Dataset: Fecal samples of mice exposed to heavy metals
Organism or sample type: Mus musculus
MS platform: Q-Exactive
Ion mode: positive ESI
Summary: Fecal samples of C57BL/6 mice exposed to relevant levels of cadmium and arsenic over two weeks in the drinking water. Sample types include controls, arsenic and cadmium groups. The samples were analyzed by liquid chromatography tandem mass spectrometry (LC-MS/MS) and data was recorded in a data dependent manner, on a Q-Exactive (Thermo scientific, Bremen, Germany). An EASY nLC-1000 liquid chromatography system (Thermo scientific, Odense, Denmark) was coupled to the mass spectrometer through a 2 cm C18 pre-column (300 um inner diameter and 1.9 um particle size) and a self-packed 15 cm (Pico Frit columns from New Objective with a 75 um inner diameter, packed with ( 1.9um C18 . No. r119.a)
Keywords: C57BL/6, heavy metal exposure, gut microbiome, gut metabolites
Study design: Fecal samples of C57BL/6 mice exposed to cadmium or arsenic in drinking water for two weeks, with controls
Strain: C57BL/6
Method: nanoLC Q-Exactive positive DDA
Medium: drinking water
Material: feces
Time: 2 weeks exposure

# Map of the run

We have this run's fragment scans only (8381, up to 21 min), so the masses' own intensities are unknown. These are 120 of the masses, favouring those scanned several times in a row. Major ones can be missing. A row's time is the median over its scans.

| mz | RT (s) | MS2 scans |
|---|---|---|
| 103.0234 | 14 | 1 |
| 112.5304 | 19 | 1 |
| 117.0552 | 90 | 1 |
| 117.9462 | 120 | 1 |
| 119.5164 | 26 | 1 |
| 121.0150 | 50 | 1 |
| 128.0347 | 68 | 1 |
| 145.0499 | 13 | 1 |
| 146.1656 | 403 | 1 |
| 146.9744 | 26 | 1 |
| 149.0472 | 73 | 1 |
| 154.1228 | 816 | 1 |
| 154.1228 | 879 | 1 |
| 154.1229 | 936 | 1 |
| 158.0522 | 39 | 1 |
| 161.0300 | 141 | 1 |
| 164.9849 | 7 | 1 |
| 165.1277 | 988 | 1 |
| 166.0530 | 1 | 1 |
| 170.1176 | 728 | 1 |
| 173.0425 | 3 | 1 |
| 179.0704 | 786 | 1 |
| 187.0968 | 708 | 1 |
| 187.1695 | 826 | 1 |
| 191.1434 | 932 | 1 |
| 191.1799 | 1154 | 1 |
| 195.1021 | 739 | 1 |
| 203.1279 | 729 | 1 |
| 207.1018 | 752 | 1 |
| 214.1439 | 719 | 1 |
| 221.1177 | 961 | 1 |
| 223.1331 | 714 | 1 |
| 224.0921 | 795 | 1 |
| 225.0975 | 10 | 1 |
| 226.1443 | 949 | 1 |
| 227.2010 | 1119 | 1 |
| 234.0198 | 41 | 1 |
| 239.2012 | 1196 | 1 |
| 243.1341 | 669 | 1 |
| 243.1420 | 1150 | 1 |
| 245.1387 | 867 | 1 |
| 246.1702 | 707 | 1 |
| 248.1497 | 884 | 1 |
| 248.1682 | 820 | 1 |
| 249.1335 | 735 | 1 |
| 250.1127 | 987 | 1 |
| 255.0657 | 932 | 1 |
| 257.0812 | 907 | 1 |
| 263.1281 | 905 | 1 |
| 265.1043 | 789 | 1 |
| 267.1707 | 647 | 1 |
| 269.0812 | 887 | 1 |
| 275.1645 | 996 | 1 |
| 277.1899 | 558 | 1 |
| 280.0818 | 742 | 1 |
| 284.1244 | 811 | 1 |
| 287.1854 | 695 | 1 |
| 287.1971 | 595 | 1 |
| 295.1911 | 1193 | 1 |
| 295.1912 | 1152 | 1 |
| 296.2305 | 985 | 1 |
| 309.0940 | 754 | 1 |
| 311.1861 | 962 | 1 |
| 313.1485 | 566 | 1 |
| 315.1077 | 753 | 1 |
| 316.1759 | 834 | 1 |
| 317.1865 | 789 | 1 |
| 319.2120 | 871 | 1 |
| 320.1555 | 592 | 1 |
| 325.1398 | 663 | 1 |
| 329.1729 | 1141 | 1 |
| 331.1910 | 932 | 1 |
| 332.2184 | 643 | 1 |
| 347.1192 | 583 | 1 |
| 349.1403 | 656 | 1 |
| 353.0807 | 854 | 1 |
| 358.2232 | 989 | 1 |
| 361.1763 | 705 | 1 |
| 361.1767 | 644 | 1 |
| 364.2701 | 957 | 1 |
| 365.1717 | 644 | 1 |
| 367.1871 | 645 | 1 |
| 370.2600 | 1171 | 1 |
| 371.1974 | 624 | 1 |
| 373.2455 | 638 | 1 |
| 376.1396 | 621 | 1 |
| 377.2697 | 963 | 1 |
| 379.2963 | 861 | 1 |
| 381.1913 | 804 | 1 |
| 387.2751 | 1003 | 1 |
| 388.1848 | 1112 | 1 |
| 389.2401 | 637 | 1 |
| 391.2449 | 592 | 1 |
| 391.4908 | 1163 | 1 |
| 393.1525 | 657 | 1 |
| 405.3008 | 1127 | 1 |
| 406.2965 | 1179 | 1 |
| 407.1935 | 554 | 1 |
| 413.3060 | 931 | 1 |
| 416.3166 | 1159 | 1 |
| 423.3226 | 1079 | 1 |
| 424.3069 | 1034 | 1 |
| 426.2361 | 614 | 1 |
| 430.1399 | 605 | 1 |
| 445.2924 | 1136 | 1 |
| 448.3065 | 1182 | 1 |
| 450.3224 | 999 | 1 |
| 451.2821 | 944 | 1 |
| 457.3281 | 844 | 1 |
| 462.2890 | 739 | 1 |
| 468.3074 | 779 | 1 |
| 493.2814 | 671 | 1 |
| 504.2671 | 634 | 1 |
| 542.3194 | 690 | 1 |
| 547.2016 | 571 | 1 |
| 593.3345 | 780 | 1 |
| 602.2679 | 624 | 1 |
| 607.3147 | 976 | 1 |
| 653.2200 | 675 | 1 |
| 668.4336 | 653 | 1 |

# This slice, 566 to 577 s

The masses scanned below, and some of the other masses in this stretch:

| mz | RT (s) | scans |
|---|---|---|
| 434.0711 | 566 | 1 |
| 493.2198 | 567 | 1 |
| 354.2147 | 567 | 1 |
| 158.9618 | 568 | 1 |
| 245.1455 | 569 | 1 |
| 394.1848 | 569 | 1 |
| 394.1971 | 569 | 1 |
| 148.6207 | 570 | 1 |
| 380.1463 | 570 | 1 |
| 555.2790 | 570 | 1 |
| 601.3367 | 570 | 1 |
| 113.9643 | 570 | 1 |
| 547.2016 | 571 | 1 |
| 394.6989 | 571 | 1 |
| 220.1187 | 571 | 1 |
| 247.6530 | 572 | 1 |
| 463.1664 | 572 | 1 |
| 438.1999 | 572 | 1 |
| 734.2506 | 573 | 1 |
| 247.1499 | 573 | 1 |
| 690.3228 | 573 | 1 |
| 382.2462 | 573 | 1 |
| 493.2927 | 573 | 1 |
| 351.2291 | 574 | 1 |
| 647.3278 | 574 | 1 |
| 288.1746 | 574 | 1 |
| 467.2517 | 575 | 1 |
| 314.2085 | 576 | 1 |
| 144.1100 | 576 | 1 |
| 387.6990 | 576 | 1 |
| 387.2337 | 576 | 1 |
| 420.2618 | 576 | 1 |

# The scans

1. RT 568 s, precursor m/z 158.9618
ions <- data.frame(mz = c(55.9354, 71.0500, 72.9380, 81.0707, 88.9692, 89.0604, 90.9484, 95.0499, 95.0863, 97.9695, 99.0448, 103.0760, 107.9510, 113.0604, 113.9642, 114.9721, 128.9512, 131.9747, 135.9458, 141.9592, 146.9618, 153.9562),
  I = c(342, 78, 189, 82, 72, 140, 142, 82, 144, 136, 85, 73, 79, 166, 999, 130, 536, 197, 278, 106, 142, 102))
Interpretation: Likely salt cluster ion. Confidence 0.80.

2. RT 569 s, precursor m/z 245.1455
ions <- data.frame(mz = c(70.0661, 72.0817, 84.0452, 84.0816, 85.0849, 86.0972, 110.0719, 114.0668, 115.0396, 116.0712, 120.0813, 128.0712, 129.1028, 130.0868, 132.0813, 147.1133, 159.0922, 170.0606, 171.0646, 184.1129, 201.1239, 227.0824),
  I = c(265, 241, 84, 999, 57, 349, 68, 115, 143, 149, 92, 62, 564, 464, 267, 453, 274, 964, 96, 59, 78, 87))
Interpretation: Low-mass fragments fit 129.1028 C6H13N2O+, 114.0668 C4H8N3O+, 110.0719 C5H8N3+, 86.0972 C5H12N+, 84.0816 C5H10N+, 84.0452 C4H6NO+, 72.0817 C4H10N+, 70.0661 C4H8N+. Often a marker: 86.0972 (leucine or isoleucine immonium), 84.0816 (lysine or pipecolate immonium), 70.0661 (proline immonium); isomers are possible.

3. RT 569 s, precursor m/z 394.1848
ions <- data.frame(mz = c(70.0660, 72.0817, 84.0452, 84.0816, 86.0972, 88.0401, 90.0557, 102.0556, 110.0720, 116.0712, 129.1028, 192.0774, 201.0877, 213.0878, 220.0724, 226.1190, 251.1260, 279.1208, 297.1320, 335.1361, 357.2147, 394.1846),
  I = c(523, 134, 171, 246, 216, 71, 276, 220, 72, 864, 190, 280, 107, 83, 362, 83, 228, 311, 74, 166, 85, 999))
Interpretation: Low-mass fragments fit 129.1028 C6H13N2O+, 116.0712 C5H10NO2+, 110.0720 C5H8N3+, 102.0556 C4H8NO2+, 90.0557 C3H8NO2+, 88.0401 C3H6NO2+, 86.0972 C5H12N+, 84.0816 C5H10N+, 84.0452 C4H6NO+, 72.0817 C4H10N+, 70.0660 C4H8N+. Often a marker: 86.0972 (leucine or isoleucine immonium), 84.0816 (lysine or pipecolate immonium), 84.0452 (glutamate or glutamine fragment); isomers are possible.

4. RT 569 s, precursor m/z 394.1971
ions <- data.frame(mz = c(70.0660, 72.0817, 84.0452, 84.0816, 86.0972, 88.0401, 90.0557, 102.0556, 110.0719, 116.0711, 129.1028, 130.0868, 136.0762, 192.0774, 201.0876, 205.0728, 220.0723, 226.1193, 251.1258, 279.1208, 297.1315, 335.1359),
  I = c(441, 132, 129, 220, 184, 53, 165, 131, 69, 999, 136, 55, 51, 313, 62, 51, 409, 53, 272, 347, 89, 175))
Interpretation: Likely formula C19H27N3O6 ([M+H]+, ion C19H28N3O6+). Confidence 0.85. Likely class: Carboxylic acids and derivatives. This scan alone may not settle the call.
Structure candidates for C19H27N3O6 [M+H]+, most likely first: Ile-Phe-Asp, CCC(C)C(N)C(=O)NC(Cc1ccccc1)C(=O)NC(CC(=O)O)C(=O)O 0.41; Leu-Phe-Asp, CC(C)CC(N)C(=O)NC(Cc1ccccc1)C(=O)NC(CC(=O)O)C(=O)O 0.07; none of these 0.52
Fragment ions: m/z 70.0660 C4H8N+; m/z 72.0817 C4H10N+; m/z 84.0452 C4H6NO+; m/z 84.0816 C5H10N+; m/z 86.0972 C5H12N+; m/z 88.0401 C3H6NO2+; m/z 90.0557 C3H8NO2+; m/z 102.0556 C4H8NO2+; m/z 110.0719 C5H8N3+; m/z 116.0711 C5H10NO2+; m/z 129.1028 C6H13N2O+; m/z 130.0868 C6H12NO2+; m/z 136.0762 C8H10NO+; m/z 192.0774 C9H10N3O2+; m/z 201.0876 C8H13N2O4+ loss of C11H15NO2; m/z 205.0728 C8H13O6+ loss of C11H15N3; m/z 220.0723 C10H10N3O3+ loss of C9H18O3; m/z 226.1193 C10H16N3O3+ loss of C9H12O3; m/z 251.1258 C9H19N2O6+ loss of C10H9N

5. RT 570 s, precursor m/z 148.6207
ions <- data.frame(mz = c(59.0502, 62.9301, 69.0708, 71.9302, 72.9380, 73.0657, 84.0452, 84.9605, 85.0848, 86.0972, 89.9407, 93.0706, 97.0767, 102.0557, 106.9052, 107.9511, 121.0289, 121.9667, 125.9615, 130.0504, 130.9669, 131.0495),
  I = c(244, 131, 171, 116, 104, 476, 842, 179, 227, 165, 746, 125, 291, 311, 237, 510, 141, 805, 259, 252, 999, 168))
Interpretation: Not annotated.

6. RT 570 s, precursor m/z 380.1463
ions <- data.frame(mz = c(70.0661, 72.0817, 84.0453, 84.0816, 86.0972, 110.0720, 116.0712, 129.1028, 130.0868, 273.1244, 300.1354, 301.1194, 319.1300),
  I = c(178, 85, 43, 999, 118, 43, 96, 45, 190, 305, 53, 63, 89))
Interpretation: Tentative formulas, best first: C17H22N3O7+, score 0.70. If right, neutral C17H21N3O7, [M+H]+. Assuming C17H22N3O7+: fragments: 319.1300 C16H19N2O5+, 301.1194 C16H17N2O4+, 300.1354 C16H18N3O3+, 273.1244 C15H17N2O3+, 130.0868 C6H12NO2+, 129.1028 C6H13N2O+, 116.0712 C5H10NO2+, 110.0720 C5H8N3+, 86.0972 C5H12N+, 84.0816 C5H10N+, 84.0453 C4H6NO+, 72.0817 C4H10N+, 70.0661 C4H8N+.

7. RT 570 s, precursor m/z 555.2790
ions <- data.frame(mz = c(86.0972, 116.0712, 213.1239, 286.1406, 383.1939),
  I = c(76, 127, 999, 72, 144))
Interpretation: Likely formula C24H38N6O9 ([M+H]+, ion C24H39N6O9+). Confidence 0.85.
Fragment ions: m/z 86.0972 C5H12N+; m/z 116.0712 C5H10NO2+; m/z 213.1239 C10H17N2O3+; m/z 286.1406 C12H20N3O5+; m/z 383.1939 C17H27N4O6+ loss of C7H12N2O3

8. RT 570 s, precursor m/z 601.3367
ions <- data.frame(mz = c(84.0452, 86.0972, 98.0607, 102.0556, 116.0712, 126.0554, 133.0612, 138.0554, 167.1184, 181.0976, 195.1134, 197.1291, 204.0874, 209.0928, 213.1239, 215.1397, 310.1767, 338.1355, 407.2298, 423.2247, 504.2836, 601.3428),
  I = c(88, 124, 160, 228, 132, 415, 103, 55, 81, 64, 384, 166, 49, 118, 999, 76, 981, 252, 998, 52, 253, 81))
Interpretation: Likely O=C(O)C1CCCN1C(=O)C1CCCN1C(=O)C1CCCN1C(=O)C1CCCN1C(=O)C1CCCN1C(=O)C1CCCN1 or a close isomer (C30H44N6O7, [M+H]+). Confidence 0.72.
Fragment ions: m/z 84.0452 C4H6NO+; m/z 86.0972 C5H12N+; m/z 98.0607 C5H8NO+; m/z 102.0556 C4H8NO2+; m/z 116.0712 C5H10NO2+; m/z 126.0554 C6H8NO2+; m/z 133.0612 C4H9N2O3+; m/z 138.0554 C7H8NO2+; m/z 167.1184 C9H15N2O+; m/z 181.0976 C9H13N2O2+; m/z 195.1134 C10H15N2O2+; m/z 197.1291 C10H17N2O2+; m/z 204.0874 C8H14NO5+; m/z 209.0928 C10H13N2O3+; m/z 213.1239 C10H17N2O3+; m/z 215.1397 C10H19N2O3+; m/z 338.1355 C15H20N3O6+; m/z 407.2298 C20H31N4O5+ loss of C10H14N2O2; m/z 423.2247 C20H31N4O6+ loss of C10H14N2O; m/z 504.2836 C25H38N5O6+ loss of C5H7NO; m/z 601.3428 precursor

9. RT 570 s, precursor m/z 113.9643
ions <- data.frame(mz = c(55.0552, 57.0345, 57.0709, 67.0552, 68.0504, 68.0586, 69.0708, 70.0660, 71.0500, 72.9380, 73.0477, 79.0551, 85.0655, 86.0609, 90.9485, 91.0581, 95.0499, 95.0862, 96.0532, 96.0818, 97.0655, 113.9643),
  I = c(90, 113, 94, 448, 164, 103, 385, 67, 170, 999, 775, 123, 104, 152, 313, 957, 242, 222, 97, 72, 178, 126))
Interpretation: No confident match or formula.

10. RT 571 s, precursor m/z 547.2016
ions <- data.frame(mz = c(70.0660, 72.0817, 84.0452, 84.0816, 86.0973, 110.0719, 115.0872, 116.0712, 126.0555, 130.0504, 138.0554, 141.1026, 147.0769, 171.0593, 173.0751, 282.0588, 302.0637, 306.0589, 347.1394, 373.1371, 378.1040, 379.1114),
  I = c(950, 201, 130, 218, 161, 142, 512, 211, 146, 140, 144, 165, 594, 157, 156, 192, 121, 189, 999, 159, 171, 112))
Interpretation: Low-mass fragments fit 147.0769 C5H11N2O3+, 138.0554 C7H8NO2+, 130.0504 C5H8NO3+, 126.0555 C6H8NO2+, 116.0712 C5H10NO2+, 115.0872 C5H11N2O+, 110.0719 C5H8N3+, 86.0973 C5H12N+, 84.0816 C5H10N+, 84.0452 C4H6NO+, 72.0817 C4H10N+, 70.0660 C4H8N+. Often a marker: 86.0973 (leucine or isoleucine immonium), 84.0816 (lysine or pipecolate immonium), 70.0660 (proline immonium); isomers are possible.

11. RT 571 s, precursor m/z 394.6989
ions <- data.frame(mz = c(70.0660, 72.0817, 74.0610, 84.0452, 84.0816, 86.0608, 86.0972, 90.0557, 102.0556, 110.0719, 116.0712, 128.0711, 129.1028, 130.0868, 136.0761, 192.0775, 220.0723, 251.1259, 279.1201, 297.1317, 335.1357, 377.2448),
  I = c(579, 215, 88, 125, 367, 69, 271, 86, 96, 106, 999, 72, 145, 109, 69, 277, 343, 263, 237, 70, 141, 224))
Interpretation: Low-mass fragments fit 136.0761 C8H10NO+, 130.0868 C6H12NO2+, 129.1028 C6H13N2O+, 128.0711 C6H10NO2+, 116.0712 C5H10NO2+, 110.0719 C5H8N3+, 102.0556 C4H8NO2+, 90.0557 C3H8NO2+, 86.0972 C5H12N+, 86.0608 C4H8NO+, 84.0816 C5H10N+, 84.0452 C4H6NO+, 74.0610 C3H8NO+, 72.0817 C4H10N+, 70.0660 C4H8N+. Often a marker: 86.0972 (leucine or isoleucine immonium), 84.0816 (lysine or pipecolate immonium), 70.0660 (proline immonium); isomers are possible.

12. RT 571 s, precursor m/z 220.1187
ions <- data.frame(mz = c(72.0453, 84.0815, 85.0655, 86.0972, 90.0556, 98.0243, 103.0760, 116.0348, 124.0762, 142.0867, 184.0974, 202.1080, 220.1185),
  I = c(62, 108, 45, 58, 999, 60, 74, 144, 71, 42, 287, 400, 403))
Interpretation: [M+H]+ of pantothenic acid (C9H17NO5); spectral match. CC(C)(CO)C(O)C(=O)NCCC(=O)O. Belongs to Organic oxygen compounds / Organooxygen compounds.
Fragment ions: m/z 72.0453 C3H6NO+ loss of C6H12O4; m/z 85.0655 C5H9O+ loss of C4H9NO4; m/z 86.0972 C5H12N+ loss of C4H6O5; m/z 90.0556 C3H8NO2+ loss of C6H10O3; m/z 98.0243 C4H4NO2+; m/z 103.0760 C5H11O2+ loss of C4H7NO3; m/z 116.0348 C4H6NO3+ loss of C5H12O2; m/z 124.0762 C7H10NO+; m/z 142.0867 C7H12NO2+ loss of C2H6O3; m/z 184.0974 C9H14NO3+ loss of 2 H2O; m/z 202.1080 C9H16NO4+ loss of H2O; m/z 220.1185 precursor

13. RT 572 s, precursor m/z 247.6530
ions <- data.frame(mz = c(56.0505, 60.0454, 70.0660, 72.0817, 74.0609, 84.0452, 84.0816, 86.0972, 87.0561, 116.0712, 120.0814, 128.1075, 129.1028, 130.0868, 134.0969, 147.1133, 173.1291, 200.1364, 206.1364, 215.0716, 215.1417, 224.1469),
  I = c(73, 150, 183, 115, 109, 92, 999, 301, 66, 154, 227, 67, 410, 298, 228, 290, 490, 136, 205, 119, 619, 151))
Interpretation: Not annotated.

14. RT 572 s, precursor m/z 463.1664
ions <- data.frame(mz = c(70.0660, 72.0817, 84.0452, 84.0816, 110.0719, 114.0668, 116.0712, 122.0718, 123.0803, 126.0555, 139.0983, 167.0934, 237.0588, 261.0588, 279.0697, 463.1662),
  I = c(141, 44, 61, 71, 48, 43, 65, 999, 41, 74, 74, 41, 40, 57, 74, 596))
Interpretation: Tentative formulas, best first: C21H27N4O6S+, score 0.20. Low-mass fragments fit 139.0983 C6H11N4+, 126.0555 C6H8NO2+, 122.0718 C6H8N3+, 116.0712 C5H10NO2+, 84.0816 C5H10N+, 84.0452 C4H6NO+, 70.0660 C4H8N+.

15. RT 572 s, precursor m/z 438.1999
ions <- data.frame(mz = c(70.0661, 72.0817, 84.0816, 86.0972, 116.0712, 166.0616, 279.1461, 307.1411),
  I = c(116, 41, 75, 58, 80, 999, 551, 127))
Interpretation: Low-mass fragments fit 116.0712 C5H10NO2+, 86.0972 C5H12N+, 84.0816 C5H10N+, 70.0661 C4H8N+.

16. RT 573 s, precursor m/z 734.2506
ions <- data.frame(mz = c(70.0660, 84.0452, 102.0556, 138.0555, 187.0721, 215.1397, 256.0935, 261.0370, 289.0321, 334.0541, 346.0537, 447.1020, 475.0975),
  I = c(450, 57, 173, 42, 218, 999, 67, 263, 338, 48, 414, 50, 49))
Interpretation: Low-mass fragments fit 102.0556 C4H8NO2+, 84.0452 C4H6NO+, 70.0660 C4H8N+. Often a marker: 70.0660 (proline immonium); isomers are possible.

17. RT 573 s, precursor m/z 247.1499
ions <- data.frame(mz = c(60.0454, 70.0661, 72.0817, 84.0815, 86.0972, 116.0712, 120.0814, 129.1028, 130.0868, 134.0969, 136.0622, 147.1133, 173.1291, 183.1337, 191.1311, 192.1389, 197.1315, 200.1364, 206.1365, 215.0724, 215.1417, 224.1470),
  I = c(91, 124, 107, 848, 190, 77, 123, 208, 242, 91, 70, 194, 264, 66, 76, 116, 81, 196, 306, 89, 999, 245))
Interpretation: Low-mass fragments fit 147.1133 C6H15N2O2+, 130.0868 C6H12NO2+, 129.1028 C6H13N2O+, 116.0712 C5H10NO2+, 86.0972 C5H12N+, 84.0815 C5H10N+, 72.0817 C4H10N+, 70.0661 C4H8N+, 60.0454 C2H6NO+. Often a marker: 86.0972 (leucine or isoleucine immonium), 84.0815 (lysine or pipecolate immonium); isomers are possible.

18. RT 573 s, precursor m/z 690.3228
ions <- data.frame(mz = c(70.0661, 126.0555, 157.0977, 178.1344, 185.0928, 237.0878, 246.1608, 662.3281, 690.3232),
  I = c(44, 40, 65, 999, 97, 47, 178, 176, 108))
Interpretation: Tentative formulas, best first: C30H44N9O10+, score 0.30. Mass differences fit CO to 662.3281. Low-mass fragments fit 157.0977 C7H13N2O2+.

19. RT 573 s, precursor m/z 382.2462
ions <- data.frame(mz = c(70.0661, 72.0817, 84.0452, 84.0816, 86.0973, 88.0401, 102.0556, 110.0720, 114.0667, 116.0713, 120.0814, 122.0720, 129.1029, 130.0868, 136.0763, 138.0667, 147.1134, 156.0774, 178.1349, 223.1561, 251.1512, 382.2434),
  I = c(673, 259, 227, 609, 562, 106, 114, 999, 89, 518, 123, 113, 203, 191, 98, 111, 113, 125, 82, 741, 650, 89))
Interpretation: Tentatively CCC(C)C(NC(=O)C(Cc1cnc[nH]1)NC(=O)C(N)CC(C)C)C(=O)O or a related isomer (C18H31N5O4, [M+H]+). Confidence 0.52. Likely class: Polypeptides.
Fragment ions: m/z 70.0661 C4H8N+; m/z 72.0817 C4H10N+; m/z 84.0452 C4H6NO+; m/z 84.0816 C5H10N+; m/z 86.0973 C5H12N+; m/z 88.0401 C3H6NO2+; m/z 102.0556 C4H8NO2+; m/z 110.0720 C5H8N3+; m/z 114.0667 C4H8N3O+; m/z 116.0713 C5H10NO2+; m/z 120.0814 C8H10N+; m/z 122.0720 C6H8N3+; m/z 129.1029 C6H13N2O+; m/z 130.0868 C6H12NO2+; m/z 136.0763 C8H10NO+; m/z 138.0667 C6H8N3O+; m/z 147.1134 C6H15N2O2+; m/z 156.0774 C6H10N3O2+; m/z 178.1349 C10H16N3+; m/z 223.1561 C11H19N4O+ loss of C7H13NO3; m/z 251.1512 C12H19N4O2+ loss of C6H13NO2; m/z 382.2434 precursor

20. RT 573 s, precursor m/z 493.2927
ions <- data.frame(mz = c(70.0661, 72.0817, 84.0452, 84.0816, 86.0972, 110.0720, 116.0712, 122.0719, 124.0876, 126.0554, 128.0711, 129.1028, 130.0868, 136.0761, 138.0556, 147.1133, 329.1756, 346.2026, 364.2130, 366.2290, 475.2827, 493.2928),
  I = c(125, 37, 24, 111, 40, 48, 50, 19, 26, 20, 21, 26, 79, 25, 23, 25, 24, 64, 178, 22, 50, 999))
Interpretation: Tentative formulas, best first: C26H41N2O7+, score 0.48. Mass differences fit H2O to 475.2827. Low-mass fragments fit 147.1133 C6H15N2O2+, 138.0556 C7H8NO2+, 136.0761 C8H10NO+, 130.0868 C6H12NO2+, 129.1028 C6H13N2O+, 128.0711 C6H10NO2+, 126.0554 C6H8NO2+, 124.0876 C6H10N3+, 122.0719 C6H8N3+, 116.0712 C5H10NO2+, 110.0720 C5H8N3+, 86.0972 C5H12N+, 84.0816 C5H10N+, 84.0452 C4H6NO+, 72.0817 C4H10N+, 70.0661 C4H8N+. Often a marker: 110.0720 (histidine immonium), 86.0972 (leucine or isoleucine immonium), 84.0816 (lysine or pipecolate immonium); isomers are possible.

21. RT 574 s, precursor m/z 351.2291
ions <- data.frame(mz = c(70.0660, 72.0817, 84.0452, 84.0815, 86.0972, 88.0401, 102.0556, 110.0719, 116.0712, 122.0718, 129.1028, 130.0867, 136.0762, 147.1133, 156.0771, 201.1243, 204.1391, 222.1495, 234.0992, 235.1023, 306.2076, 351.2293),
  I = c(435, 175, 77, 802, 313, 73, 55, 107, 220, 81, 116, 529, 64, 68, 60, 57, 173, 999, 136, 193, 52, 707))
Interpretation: Likely formula C19H30N2O4 ([M+H]+, ion C19H31N2O4+). Confidence 0.75.
Fragment ions: m/z 70.0660 C4H8N+; m/z 72.0817 C4H10N+; m/z 84.0452 C4H6NO+; m/z 84.0815 C5H10N+; m/z 86.0972 C5H12N+; m/z 88.0401 C3H6NO2+; m/z 102.0556 C4H8NO2+; m/z 116.0712 C5H10NO2+; m/z 129.1028 C6H13N2O+; m/z 130.0867 C6H12NO2+; m/z 136.0762 C8H10NO+; m/z 147.1133 C6H15N2O2+; m/z 201.1243 C9H17N2O3+ loss of C10H14O; m/z 204.1391 C13H18NO+ loss of C6H13NO3; m/z 222.1495 C13H20NO2+ loss of C6H11NO2; m/z 306.2076 C18H28NO3+ loss of CH3NO; m/z 351.2293 precursor

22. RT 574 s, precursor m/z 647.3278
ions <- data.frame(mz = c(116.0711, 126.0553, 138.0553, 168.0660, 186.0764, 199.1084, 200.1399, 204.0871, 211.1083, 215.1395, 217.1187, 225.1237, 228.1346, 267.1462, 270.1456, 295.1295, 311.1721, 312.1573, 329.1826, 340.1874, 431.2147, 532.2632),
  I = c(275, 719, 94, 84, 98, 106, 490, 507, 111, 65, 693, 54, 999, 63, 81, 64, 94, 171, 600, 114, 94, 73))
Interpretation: Likely formula C27H46N6O12 ([M+H]+, ion C27H47N6O12+). Confidence 0.99.
Structure candidates for C27H46N6O12 [M+H]+, most likely first: CC(=O)NC1C(NC(=O)CC(N)C(=O)NC(CC(C)C)C(=O)NC(C(=O)N2CCCC2C(=O)O)C(C)O)OC(CO)C(O)C1O (in silico) 0.14; none of these 0.86
Fragment ions: m/z 116.0711 C5H10NO2+; m/z 126.0553 C6H8NO2+; m/z 138.0553 C7H8NO2+; m/z 168.0660 C8H10NO3+; m/z 186.0764 C8H12NO4+; m/z 199.1084 C9H15N2O3+; m/z 200.1399 C9H18N3O2+; m/z 204.0871 C8H14NO5+; m/z 211.1083 C10H15N2O3+; m/z 215.1395 C10H19N2O3+; m/z 217.1187 C9H17N2O4+; m/z 270.1456 C12H20N3O4+; m/z 312.1573 C14H22N3O5+; m/z 532.2632 C22H38N5O10+ loss of C5H9NO2

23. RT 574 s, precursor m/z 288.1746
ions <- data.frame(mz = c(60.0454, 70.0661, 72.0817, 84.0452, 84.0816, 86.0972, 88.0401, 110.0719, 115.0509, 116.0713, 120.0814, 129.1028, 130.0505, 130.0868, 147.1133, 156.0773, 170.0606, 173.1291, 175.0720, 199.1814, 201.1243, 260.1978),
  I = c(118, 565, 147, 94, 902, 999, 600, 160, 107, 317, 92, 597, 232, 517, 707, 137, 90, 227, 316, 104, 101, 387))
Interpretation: Tentative formulas, best first: C13H26N3O2S+, score 0.38. Low-mass fragments fit 156.0773 C6H10N3O2+, 147.1133 C6H15N2O2+, 130.0868 C6H12NO2+, 129.1028 C6H13N2O+, 120.0814 C8H10N+, 116.0713 C5H10NO2+, 115.0509 C4H7N2O2+, 110.0719 C5H8N3+, 88.0401 C3H6NO2+, 86.0972 C5H12N+, 84.0816 C5H10N+, 84.0452 C4H6NO+, 72.0817 C4H10N+, 70.0661 C4H8N+. Often a marker: 110.0719 (histidine immonium), 84.0816 (lysine or pipecolate immonium), 70.0661 (proline immonium); isomers are possible.

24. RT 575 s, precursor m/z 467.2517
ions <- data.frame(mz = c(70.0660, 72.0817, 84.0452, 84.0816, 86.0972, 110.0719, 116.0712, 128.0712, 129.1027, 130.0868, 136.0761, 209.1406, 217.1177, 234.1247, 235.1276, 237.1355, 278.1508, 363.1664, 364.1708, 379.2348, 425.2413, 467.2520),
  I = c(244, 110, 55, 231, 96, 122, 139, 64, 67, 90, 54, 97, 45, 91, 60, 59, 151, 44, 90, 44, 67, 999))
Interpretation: Tentative composition C22H35N4O7+. This spectrum alone may not be enough to confirm it. Confidence 0.51.
Fragment ions: m/z 70.0660 C4H8N+; m/z 72.0817 C4H10N+; m/z 84.0452 C4H6NO+; m/z 84.0816 C5H10N+; m/z 86.0972 C5H12N+; m/z 110.0719 C5H8N3+; m/z 116.0712 C5H10NO2+; m/z 128.0712 C6H10NO2+; m/z 129.1027 C6H13N2O+; m/z 130.0868 C6H12NO2+; m/z 136.0761 C8H10NO+; m/z 209.1406 C10H17N4O+; m/z 234.1247 C12H16N3O2+; m/z 278.1508 C14H20N3O3+ loss of C8H15NO4; m/z 379.2348 C19H31N4O4+ loss of C3H4O3; m/z 425.2413 C20H33N4O6+ loss of C2H2O; m/z 467.2520 precursor

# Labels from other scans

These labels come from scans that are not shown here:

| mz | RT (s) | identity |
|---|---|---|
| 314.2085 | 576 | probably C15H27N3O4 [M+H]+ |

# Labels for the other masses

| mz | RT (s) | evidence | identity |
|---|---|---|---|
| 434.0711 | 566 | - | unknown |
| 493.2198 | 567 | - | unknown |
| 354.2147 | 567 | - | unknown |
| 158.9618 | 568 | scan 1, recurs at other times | probably a salt cluster ion (perhaps background, or a peak's tail) |
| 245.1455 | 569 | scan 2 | unknown |
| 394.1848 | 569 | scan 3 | unknown |
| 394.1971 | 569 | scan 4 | probably C19H27N3O6 [M+H]+ |
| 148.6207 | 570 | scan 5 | unknown |
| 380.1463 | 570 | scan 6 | unknown |
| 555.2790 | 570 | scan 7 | probably C24H38N6O9 [M+H]+ |
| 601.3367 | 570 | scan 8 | likely O=C(O)C1CCCN1C(=O)C1CCCN1C(=O)C1CCCN1C(=O)C1CCCN1C(=O)C1CCCN1C(=O)C1CCCN1 or an isomer, C30H44N6O7 [M+H]+, usually a lab contaminant |
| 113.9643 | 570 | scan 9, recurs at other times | unknown (perhaps background, or a peak's tail) |
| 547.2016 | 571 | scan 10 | unknown |
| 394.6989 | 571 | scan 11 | unknown |
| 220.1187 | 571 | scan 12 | putatively pantothenic acid, C9H17NO5 [M+H]+ |
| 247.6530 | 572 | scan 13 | unknown |
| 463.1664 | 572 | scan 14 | unknown |
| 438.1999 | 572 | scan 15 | unknown |
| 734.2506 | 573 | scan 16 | unknown |
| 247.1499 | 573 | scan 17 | unknown |
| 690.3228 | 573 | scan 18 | unknown |
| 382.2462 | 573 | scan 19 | tentatively CCC(C)C(NC(=O)C(Cc1cnc[nH]1)NC(=O)C(N)CC(C)C)C(=O)O or an isomer, C18H31N5O4 [M+H]+ |
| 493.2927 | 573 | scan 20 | unknown |
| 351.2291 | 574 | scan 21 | probably C19H30N2O4 [M+H]+ |
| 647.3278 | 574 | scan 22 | probably C27H46N6O12 [M+H]+ |
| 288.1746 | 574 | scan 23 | unknown |
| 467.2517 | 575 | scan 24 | tentatively C22H35N4O7+ |
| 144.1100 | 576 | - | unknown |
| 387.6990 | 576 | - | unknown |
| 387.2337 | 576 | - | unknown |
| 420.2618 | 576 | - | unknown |